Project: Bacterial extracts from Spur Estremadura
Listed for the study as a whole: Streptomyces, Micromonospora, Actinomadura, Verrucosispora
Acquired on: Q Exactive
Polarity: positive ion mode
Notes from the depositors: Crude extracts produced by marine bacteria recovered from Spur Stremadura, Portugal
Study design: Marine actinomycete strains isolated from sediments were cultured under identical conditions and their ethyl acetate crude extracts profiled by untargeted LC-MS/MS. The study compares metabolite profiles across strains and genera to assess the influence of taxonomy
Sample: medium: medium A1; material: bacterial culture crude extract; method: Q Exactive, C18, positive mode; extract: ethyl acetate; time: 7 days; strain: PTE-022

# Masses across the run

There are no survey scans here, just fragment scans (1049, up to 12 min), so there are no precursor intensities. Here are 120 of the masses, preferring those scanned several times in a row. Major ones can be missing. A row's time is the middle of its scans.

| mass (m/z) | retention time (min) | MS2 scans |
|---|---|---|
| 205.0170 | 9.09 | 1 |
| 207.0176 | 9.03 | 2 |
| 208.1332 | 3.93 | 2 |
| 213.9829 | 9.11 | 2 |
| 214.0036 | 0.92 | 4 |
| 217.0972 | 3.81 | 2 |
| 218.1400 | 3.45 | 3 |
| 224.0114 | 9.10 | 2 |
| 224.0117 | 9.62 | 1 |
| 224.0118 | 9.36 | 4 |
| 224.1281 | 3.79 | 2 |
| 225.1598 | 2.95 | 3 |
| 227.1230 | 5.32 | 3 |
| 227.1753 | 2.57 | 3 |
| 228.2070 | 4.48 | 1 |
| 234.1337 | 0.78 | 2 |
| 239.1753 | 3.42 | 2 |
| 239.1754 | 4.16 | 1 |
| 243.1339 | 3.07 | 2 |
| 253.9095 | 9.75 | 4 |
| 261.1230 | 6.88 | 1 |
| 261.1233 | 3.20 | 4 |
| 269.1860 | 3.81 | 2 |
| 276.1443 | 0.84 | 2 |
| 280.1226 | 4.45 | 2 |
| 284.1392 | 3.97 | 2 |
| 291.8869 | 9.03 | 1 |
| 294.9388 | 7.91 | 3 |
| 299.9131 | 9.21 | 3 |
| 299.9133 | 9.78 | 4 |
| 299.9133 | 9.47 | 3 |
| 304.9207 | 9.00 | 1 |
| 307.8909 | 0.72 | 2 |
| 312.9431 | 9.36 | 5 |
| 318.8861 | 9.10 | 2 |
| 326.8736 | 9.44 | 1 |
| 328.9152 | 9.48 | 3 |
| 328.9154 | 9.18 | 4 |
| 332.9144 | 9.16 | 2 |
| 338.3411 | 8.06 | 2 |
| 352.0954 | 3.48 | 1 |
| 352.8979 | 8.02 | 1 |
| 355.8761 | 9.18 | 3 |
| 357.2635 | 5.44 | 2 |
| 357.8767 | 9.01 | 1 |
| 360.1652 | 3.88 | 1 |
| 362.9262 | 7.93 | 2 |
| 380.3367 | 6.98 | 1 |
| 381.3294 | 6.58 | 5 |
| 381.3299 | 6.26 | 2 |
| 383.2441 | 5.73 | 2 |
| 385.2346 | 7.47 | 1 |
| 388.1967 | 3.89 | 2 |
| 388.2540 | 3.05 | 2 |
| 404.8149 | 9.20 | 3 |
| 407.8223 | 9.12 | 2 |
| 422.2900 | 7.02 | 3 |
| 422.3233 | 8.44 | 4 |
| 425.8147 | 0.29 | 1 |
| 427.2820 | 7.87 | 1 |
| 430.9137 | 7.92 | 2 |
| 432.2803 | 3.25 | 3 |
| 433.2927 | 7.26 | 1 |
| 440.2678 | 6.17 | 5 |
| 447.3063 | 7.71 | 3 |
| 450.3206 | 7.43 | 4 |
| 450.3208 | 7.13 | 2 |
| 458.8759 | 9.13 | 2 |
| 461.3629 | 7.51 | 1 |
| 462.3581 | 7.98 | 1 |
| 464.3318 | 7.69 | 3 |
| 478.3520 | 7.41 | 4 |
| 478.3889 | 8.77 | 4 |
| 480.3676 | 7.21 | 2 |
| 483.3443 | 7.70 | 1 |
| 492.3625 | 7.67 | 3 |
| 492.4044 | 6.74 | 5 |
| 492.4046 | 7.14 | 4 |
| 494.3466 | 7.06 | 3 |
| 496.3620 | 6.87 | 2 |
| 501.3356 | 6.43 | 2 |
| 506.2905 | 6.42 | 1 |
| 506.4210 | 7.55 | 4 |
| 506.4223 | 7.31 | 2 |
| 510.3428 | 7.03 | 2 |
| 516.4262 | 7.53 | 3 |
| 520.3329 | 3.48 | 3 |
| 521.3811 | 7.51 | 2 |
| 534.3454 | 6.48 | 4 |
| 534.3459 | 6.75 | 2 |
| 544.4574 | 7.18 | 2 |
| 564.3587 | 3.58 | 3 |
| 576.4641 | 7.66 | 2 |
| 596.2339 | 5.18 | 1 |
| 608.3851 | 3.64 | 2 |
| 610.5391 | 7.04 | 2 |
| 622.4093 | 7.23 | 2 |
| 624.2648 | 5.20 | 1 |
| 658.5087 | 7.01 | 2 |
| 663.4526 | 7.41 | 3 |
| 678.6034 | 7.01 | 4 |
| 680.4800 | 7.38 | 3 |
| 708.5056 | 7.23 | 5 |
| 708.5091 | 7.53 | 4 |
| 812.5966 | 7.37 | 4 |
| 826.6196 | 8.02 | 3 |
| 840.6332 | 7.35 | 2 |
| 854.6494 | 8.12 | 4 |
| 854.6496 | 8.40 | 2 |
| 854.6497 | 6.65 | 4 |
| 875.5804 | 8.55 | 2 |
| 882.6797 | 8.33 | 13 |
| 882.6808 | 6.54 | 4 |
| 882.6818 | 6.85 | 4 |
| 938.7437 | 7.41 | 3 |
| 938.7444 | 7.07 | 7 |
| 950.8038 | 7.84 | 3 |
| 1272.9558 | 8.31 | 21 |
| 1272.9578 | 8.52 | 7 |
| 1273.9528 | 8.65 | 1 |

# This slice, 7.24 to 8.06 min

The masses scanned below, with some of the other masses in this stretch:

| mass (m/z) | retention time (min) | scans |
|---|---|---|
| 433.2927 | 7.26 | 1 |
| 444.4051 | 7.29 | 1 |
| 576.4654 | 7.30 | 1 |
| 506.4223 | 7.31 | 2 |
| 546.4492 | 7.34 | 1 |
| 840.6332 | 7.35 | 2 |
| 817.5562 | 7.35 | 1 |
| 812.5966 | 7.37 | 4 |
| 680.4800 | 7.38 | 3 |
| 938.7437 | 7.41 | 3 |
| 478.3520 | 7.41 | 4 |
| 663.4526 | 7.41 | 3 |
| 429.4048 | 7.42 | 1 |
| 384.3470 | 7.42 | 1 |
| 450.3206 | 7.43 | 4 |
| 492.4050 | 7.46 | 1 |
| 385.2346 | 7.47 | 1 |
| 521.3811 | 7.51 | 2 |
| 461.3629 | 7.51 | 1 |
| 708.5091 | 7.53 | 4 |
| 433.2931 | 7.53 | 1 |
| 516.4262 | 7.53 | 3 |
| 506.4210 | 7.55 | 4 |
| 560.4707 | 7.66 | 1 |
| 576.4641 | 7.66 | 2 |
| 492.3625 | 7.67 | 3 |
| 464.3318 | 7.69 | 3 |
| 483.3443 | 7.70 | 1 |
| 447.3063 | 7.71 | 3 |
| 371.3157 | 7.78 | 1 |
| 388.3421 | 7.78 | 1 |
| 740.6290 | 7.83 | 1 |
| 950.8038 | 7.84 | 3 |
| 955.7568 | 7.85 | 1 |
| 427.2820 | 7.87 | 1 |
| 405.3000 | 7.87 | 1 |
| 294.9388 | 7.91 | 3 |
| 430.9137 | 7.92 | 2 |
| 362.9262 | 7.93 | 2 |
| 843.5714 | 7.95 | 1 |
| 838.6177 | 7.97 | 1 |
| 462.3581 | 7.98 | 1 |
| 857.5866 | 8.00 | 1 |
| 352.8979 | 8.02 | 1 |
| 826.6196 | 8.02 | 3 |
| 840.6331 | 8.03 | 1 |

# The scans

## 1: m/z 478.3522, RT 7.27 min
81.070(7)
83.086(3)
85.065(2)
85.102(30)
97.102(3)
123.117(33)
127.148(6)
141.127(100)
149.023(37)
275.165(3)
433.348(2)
Ion formula probably C28H48NO5+.

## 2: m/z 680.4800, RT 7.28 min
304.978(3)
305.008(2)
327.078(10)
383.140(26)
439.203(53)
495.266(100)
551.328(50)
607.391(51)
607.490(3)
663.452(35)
Likely Tris(2,4-di-tert-butylphenyl)phosphate, CC(C)(C)c1ccc(OP(=O)(Oc2ccc(C(C)(C)C)cc2C(C)(C)C)Oc2ccc(C(C)(C)C)cc2C(C)(C)C)c(C(C)(C)C)c1 (C42H63O4P, [M+NH4]+). Likely class: Organic phosphoric acids and derivatives.
Candidates for C42H63O4P [M+NH4]+, with the chance of each: Tris(2,4-di-tert-butylphenyl)phosphate, CC(C)(C)c1ccc(OP(=O)(Oc2ccc(C(C)(C)C)cc2C(C)(C)C)Oc2ccc(C(C)(C)C)cc2C(C)(C)C)c(C(C)(C)C)c1 (0.75) | something else (0.25)

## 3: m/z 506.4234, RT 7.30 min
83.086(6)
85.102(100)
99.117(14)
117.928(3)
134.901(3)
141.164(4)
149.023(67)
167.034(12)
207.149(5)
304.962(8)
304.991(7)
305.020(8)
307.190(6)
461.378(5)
Ion formula probably C31H56NO4+. Another ion of the same compound would help confirm this.

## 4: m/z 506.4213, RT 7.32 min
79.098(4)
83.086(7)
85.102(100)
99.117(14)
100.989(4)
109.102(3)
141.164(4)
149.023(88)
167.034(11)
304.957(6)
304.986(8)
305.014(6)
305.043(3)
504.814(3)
Ion formula probably C31H56NO4+. Another ion of the same compound would help confirm this.

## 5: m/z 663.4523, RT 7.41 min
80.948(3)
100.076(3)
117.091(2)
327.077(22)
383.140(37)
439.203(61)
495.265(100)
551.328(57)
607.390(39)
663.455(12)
Elutes with scan 2, and together they fit one molecule, C42H63O4P, as [M+NH4]+ there and [M+H]+ here. Tris(2,4-di-tert-butylphenyl)phosphate, C42H63O4P, [M+H]+, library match (level 2). SMILES CC(C)(C)c1ccc(OP(=O)(Oc2ccc(C(C)(C)C)cc2C(C)(C)C)Oc2ccc(C(C)(C)C)cc2C(C)(C)C)c(C(C)(C)C)c1. Compound class: Organic acids and derivatives > Organic phosphoric acids and derivatives.

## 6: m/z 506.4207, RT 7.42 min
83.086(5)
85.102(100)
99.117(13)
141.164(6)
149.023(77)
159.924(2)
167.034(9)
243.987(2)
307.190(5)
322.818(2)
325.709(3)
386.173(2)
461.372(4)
Ion formula probably C31H56NO4+. Another ion of the same compound would help confirm this.

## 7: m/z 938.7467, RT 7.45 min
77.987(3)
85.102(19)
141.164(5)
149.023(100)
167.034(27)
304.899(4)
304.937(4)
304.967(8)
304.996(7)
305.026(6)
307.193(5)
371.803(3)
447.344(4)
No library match. No formula scored well. Low-mass fragments fit 141.164 C10H21+, 85.102 C6H13+.

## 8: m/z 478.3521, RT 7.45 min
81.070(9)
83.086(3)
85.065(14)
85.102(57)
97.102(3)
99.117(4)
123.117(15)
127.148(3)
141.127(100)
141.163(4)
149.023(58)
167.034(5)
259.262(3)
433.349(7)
Ion formula probably C28H48NO5+.

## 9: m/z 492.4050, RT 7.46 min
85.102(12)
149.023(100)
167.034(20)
Tentatively Diundecyl phthalate, CCCCCCCCCCCOC(=O)c1ccccc1C(=O)OCCCCCCCCCCC or a related isomer (C30H50O4, [M+NH4]+). Likely class: Benzene and substituted derivatives.

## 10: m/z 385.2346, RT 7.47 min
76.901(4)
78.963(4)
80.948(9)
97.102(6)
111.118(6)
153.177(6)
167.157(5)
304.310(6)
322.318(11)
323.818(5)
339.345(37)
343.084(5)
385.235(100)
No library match. No formula scored well. Low-mass fragments fit 111.118 C8H15+, 97.102 C7H13+.

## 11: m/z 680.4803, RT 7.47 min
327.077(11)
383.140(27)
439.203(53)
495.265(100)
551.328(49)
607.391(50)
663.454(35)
Likely Tris(2,4-di-tert-butylphenyl)phosphate, CC(C)(C)c1ccc(OP(=O)(Oc2ccc(C(C)(C)C)cc2C(C)(C)C)Oc2ccc(C(C)(C)C)cc2C(C)(C)C)c(C(C)(C)C)c1 (C42H63O4P, [M+NH4]+). Likely class: Organic phosphoric acids and derivatives.
Candidates for C42H63O4P [M+NH4]+, with the chance of each: Tris(2,4-di-tert-butylphenyl)phosphate, CC(C)(C)c1ccc(OP(=O)(Oc2ccc(C(C)(C)C)cc2C(C)(C)C)Oc2ccc(C(C)(C)C)cc2C(C)(C)C)c(C(C)(C)C)c1 (0.76) | something else (0.24)

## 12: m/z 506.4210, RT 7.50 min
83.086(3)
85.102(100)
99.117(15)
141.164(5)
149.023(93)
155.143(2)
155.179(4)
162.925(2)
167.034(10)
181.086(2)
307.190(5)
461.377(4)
Ion formula probably C29H57NNaO4+. Another ion of the same compound would help confirm this.

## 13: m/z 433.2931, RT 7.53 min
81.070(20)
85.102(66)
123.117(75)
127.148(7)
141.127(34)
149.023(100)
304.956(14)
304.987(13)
Likely formula C26H40O5 ([M+H]+, ion C26H41O5+). Likely class: Benzene and substituted derivatives.

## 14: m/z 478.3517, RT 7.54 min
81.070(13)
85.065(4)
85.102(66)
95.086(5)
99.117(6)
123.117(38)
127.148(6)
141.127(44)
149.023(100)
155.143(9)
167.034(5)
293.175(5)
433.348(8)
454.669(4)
Ion formula probably C28H48NO5+.

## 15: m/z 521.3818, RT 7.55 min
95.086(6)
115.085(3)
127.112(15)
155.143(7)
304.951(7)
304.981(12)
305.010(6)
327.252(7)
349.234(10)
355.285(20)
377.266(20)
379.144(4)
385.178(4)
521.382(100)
Ion formula probably C29H54NaO6+.

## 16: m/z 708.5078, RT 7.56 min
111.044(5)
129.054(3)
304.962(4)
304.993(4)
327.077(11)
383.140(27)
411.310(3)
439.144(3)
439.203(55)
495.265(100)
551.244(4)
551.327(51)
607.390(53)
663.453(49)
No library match. Candidate ion formulas, none certain: C37H76NO7P2+, score 0.11. Mass differences fit C2H7N to 663.453.

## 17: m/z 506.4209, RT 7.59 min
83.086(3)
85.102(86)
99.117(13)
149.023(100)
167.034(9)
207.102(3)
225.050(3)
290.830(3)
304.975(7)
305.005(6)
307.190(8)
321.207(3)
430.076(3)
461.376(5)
Ion formula probably C29H57NNaO4+. Another ion of the same compound would help confirm this.

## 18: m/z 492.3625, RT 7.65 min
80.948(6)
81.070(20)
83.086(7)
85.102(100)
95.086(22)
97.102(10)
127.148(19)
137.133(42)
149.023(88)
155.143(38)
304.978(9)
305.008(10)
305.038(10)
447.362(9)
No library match. No formula scored well. Low-mass fragments fit 127.148 C9H19+, 97.102 C7H13+, 95.086 C7H11+, 85.102 C6H13+, 83.086 C6H11+.

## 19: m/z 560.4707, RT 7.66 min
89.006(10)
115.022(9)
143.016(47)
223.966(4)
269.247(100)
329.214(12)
Ion formula probably C32H66NO4S+.
Candidates for C32H62O4S [M+NH4]+, with the chance of each: tridecyl 3-(3-oxo-3-tridecoxypropyl)sulfanylpropanoate, CCCCCCCCCCCCCOC(=O)CCSCCC(=O)OCCCCCCCCCCCCC (0.16) | something else (0.84)

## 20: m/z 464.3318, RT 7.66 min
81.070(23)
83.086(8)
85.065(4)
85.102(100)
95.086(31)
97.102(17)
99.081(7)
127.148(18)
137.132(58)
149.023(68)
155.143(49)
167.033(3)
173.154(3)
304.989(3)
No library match. No formula scored well. Low-mass fragments fit 127.148 C9H19+, 97.102 C7H13+, 85.102 C6H13+, 83.086 C6H11+.

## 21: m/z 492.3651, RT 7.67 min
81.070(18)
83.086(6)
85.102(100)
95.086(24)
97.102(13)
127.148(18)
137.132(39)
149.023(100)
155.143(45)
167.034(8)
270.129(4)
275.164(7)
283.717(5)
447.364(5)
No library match. No formula scored well. Low-mass fragments fit 127.148 C9H19+, 97.102 C7H13+, 85.102 C6H13+, 83.086 C6H11+.

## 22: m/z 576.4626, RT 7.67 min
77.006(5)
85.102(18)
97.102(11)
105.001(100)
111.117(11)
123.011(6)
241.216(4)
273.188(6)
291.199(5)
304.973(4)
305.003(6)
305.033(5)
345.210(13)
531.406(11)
Likely formula C32H62O5S ([M+NH4]+, ion C32H66NO5S+). Likely class: Carboxylic acids and derivatives. A better scan would help confirm this.

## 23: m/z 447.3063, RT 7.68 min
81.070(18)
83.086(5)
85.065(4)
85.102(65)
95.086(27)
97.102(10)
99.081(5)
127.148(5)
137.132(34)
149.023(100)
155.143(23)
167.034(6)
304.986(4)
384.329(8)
Likely formula C27H42O5 ([M+H]+, ion C27H43O5+).

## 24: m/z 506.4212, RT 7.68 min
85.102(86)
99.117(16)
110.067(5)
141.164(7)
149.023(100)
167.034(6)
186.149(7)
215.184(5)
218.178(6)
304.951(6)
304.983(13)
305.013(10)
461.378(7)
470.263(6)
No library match. No formula scored well. Low-mass fragments fit 141.164 C10H21+, 99.117 C7H15+, 85.102 C6H13+.

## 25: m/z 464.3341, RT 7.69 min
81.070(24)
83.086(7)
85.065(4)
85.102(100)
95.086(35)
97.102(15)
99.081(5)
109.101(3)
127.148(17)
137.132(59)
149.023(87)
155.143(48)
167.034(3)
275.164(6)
Elutes with scan 23, and together they fit one molecule, C27H42O5, as [M+H]+ there and [M+NH4]+ here. The ion is then C27H46NO5+.

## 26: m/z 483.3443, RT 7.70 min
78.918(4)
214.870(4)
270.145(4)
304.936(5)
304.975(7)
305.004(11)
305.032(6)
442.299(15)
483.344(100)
Ion formula probably C29H48NaO4+. Another ion of the same compound would help confirm this.

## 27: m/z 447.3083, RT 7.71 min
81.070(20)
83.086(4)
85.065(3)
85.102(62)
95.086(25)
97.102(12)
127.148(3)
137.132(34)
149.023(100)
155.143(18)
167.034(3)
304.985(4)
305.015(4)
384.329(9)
Likely formula C27H42O5 ([M+H]+, ion C27H43O5+).

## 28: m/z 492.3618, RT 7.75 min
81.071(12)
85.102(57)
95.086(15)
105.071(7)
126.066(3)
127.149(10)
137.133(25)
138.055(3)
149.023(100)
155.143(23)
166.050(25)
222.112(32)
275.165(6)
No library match. No formula scored well. Low-mass fragments fit 127.149 C9H19+, 85.102 C6H13+, 81.071 C6H9+.

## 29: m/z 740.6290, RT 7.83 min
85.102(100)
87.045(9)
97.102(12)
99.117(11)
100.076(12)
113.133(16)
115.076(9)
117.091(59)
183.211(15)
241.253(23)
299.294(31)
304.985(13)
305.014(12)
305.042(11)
Ion formula probably C40H86NO10+.
Candidates for C40H82O10 [M+NH4]+, with the chance of each: CCCCCCCCCCCCCOCC(C)OCC(C)OCC(C)OCC(C)OCC(C)OCC(C)OCC(C)OCC(C)OCC(C)O (in silico) (0.13) | something else (0.87)

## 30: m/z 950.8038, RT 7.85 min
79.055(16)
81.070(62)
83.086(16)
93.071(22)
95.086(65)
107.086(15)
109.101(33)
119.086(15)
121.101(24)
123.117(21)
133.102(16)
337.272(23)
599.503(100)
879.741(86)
Ion formula probably C57H108NO9+.

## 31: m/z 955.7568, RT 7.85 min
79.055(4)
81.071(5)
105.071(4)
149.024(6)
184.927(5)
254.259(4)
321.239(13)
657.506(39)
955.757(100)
Ion formula probably C57H104NaO9+.

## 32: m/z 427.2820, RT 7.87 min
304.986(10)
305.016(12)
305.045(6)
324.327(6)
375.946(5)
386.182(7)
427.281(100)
The ion is C25H40NaO4+. Another ion of the same compound would help confirm this.

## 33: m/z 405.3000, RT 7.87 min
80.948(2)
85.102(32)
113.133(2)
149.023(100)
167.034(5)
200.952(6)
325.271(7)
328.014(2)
Tentatively 2-O-(6-methylheptyl) 1-O-nonyl benzene-1,2-dicarboxylate, CCCCCCCCCOC(=O)c1ccccc1C(=O)OCCCCCC(C)C or a related isomer (C25H40O4, [M+H]+). Likely class: Benzene and substituted derivatives.

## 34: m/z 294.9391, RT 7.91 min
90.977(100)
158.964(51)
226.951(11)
Likely salt cluster ion.

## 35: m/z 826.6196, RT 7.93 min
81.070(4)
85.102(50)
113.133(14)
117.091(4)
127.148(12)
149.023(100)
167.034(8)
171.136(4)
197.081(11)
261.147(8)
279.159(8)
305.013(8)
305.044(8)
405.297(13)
Tentatively 2-O-(6-methylheptyl) 1-O-nonyl benzene-1,2-dicarboxylate, CCCCCCCCCOC(=O)c1ccccc1C(=O)OCCCCCC(C)C or a related isomer (C25H40O4, [2M+NH4]+). Likely class: Benzene and substituted derivatives. Another ion of the same compound would help confirm this.

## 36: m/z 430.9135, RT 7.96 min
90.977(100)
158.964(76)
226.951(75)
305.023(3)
Likely salt cluster ion.

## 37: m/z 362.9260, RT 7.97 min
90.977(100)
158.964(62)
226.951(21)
Likely salt cluster ion.

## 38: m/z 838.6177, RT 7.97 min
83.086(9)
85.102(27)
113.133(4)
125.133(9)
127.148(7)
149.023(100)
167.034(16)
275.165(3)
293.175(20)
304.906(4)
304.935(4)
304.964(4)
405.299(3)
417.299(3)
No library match. No formula scored well. Low-mass fragments fit 127.148 C9H19+, 125.133 C9H17+, 85.102 C6H13+, 83.086 C6H11+.

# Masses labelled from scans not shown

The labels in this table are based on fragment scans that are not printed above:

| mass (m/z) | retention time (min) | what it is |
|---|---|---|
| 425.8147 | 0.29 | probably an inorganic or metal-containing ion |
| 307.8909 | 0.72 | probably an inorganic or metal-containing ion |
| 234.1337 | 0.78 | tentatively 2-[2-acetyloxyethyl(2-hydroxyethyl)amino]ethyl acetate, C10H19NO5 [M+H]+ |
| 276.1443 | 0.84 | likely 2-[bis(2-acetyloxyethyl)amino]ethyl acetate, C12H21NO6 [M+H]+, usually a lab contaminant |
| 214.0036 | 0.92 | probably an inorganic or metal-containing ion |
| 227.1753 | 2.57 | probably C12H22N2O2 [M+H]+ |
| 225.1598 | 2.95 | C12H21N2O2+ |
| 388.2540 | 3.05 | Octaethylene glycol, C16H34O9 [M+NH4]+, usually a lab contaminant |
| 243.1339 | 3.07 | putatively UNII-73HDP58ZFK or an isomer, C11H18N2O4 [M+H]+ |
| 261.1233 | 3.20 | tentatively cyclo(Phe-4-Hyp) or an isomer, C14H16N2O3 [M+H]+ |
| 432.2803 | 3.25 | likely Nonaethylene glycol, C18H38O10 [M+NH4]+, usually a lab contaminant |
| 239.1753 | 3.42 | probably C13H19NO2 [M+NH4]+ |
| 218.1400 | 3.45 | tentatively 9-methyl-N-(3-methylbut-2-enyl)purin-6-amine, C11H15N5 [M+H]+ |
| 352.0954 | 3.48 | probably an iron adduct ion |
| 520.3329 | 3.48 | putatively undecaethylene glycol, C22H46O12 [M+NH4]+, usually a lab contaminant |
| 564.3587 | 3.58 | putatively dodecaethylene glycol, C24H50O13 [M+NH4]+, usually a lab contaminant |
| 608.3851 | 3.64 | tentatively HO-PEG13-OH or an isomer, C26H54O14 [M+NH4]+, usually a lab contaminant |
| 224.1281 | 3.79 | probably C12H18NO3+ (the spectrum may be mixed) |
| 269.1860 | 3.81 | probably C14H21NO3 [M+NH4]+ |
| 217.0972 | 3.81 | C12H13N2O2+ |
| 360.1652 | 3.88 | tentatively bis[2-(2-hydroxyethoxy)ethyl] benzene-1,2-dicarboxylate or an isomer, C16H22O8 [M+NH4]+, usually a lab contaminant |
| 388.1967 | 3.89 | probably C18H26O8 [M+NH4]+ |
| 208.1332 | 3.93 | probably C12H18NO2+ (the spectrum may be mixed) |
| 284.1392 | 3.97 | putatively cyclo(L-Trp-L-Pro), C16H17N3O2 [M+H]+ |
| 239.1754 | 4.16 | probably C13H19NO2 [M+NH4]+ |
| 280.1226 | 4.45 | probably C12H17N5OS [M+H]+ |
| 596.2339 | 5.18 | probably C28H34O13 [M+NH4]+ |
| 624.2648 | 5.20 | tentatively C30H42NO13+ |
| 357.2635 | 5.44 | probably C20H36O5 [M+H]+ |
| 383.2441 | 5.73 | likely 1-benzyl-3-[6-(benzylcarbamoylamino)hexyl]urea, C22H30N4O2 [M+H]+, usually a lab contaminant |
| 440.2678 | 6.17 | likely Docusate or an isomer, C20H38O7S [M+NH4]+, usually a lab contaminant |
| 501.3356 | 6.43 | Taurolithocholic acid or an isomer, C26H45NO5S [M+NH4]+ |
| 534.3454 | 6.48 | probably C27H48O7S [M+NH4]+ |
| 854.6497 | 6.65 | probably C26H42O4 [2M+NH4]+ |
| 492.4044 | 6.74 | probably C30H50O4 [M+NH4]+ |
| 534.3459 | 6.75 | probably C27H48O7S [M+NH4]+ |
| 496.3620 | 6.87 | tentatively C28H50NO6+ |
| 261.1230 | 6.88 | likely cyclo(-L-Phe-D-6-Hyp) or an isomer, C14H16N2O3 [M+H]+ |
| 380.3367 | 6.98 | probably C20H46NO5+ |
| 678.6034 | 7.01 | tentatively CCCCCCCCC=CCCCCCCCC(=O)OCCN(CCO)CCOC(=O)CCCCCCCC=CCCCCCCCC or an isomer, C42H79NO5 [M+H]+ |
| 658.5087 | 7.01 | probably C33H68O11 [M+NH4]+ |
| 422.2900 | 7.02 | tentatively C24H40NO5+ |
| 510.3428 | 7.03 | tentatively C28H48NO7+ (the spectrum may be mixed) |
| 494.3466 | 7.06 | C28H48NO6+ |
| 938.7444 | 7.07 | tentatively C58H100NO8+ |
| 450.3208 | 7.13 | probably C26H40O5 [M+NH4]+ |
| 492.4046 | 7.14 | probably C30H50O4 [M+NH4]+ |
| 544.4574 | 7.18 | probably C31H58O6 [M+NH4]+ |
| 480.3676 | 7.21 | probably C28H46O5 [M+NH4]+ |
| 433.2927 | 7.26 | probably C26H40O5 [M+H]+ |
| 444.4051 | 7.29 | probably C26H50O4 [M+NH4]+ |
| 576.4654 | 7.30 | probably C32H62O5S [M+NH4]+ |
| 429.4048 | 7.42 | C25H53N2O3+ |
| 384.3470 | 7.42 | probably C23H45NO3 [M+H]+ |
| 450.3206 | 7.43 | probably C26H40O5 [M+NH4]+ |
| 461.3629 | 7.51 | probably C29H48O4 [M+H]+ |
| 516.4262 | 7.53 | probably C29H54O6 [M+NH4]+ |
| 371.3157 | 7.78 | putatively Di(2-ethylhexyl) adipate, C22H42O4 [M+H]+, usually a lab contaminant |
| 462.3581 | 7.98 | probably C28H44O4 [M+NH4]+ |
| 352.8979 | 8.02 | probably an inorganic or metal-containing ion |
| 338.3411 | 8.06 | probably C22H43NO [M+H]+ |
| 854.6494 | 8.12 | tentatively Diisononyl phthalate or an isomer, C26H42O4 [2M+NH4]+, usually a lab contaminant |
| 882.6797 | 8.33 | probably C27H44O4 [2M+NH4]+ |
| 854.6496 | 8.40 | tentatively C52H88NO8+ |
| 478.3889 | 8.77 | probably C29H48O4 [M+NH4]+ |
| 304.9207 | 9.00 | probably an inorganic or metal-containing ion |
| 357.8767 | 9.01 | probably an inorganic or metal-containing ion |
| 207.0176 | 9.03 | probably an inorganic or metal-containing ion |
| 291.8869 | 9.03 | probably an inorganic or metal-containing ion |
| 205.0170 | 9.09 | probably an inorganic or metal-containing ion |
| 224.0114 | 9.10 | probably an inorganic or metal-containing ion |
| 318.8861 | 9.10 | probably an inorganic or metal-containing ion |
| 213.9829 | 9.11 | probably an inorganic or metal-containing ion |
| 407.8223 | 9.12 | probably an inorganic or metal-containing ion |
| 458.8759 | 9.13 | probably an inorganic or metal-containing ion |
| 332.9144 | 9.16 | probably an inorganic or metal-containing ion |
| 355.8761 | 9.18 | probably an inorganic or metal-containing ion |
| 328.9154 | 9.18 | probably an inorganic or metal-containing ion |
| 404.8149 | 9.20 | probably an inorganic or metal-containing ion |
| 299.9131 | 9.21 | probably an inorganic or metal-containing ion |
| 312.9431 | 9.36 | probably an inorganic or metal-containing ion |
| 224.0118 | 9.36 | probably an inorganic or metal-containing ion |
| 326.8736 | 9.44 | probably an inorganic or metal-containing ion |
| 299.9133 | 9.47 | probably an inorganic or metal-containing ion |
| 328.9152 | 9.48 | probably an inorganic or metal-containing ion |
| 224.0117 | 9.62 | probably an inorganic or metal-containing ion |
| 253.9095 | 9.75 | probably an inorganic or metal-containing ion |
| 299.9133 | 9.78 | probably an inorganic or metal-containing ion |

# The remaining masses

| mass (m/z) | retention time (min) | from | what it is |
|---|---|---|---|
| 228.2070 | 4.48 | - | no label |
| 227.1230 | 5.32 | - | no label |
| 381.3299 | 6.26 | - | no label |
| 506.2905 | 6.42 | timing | probably [M+Na]+ of the molecule that gives 501.3356 (Taurolithocholic acid or an isomer) |
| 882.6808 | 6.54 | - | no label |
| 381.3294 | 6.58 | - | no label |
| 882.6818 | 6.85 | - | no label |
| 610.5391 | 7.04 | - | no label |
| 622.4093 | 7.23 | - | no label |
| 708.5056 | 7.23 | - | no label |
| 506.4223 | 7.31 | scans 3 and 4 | tentatively C31H56NO4+ |
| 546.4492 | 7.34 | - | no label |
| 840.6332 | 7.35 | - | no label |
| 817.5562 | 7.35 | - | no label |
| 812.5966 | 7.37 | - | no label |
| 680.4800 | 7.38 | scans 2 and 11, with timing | probably [M+NH4]+ of the molecule that gives 663.4526 (putatively Tris(2,4-di-tert-butylphenyl)phosphate), usually a lab contaminant |
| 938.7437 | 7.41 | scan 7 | no label |
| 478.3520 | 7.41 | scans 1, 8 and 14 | tentatively C28H48NO5+ |
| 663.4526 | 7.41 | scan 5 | putatively Tris(2,4-di-tert-butylphenyl)phosphate, C42H63O4P [M+H]+, usually a lab contaminant |
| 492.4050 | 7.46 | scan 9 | tentatively Diundecyl phthalate or an isomer, C30H50O4 [M+NH4]+, usually a lab contaminant |
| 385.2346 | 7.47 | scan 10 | no label |
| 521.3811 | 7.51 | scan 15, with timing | probably [M+Na]+ of the molecule that gives 516.4262 (C29H54O6) |
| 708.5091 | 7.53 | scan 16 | no label |
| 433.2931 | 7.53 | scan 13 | probably C26H40O5 [M+H]+ |
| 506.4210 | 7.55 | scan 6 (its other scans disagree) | tentatively C31H56NO4+ |
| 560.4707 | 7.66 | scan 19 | tentatively C32H66NO4S+ |
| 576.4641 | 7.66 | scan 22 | probably C32H62O5S [M+NH4]+ |
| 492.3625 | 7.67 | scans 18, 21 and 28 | no label |
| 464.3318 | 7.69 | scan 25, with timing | probably [M+NH4]+ of the molecule that gives 447.3063 (C27H42O5) |
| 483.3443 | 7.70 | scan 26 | tentatively C29H48NaO4+ |
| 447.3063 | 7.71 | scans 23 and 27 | probably C27H42O5 [M+H]+ |
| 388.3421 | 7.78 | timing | probably [M+NH4]+ of the molecule that gives 371.3157 (putatively Di(2-ethylhexyl) adipate), usually a lab contaminant |
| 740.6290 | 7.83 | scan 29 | tentatively C40H86NO10+ |
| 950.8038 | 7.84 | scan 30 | tentatively C57H108NO9+ |
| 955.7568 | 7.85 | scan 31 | tentatively C57H104NaO9+ |
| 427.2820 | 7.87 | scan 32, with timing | probably [M+Na]+ of the molecule that gives 405.3000 (C25H40O4), usually a lab contaminant |
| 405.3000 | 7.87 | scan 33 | tentatively 2-O-(6-methylheptyl) 1-O-nonyl benzene-1,2-dicarboxylate or an isomer, C25H40O4 [M+H]+, usually a lab contaminant |
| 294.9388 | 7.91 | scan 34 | probably a salt cluster ion |
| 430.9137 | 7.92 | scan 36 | probably a salt cluster ion |
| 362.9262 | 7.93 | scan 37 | probably a salt cluster ion |
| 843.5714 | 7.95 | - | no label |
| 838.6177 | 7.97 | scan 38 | no label |
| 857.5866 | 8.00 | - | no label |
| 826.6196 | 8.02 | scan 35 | tentatively 2-O-(6-methylheptyl) 1-O-nonyl benzene-1,2-dicarboxylate or an isomer, C25H40O4 [2M+NH4]+, usually a lab contaminant |
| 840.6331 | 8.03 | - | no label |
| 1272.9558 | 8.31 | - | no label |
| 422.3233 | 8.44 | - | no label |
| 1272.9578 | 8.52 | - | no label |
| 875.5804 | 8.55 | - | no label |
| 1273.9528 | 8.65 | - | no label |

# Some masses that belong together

- At 6.43 min, 2 masses probably come from one molecule, Taurolithocholic acid or an isomer (C26H45NO5S): 501.3356 [M+NH4]+ and 506.2905 [M+Na]+.
- At 7.41 min, 2 masses probably come from one molecule, putatively Tris(2,4-di-tert-butylphenyl)phosphate (C42H63O4P), usually a lab contaminant: 663.4526 [M+H]+ and 680.4800 [M+NH4]+.
- At 7.53 min, 2 masses probably come from one molecule, C29H54O6: 516.4262 [M+NH4]+ and 521.3811 [M+Na]+.
- At 7.71 min, 2 masses probably come from one molecule, C27H42O5: 447.3063 [M+H]+ and 464.3318 [M+NH4]+.
- At 7.78 min, 2 masses probably come from one molecule, putatively Di(2-ethylhexyl) adipate (C22H42O4), usually a lab contaminant: 371.3157 [M+H]+ and 388.3421 [M+NH4]+.
- At 7.87 min, 2 masses probably come from one molecule, tentatively 2-O-(6-methylheptyl) 1-O-nonyl benzene-1,2-dicarboxylate or an isomer (C25H40O4), usually a lab contaminant: 405.3000 [M+H]+ and 427.2820 [M+Na]+.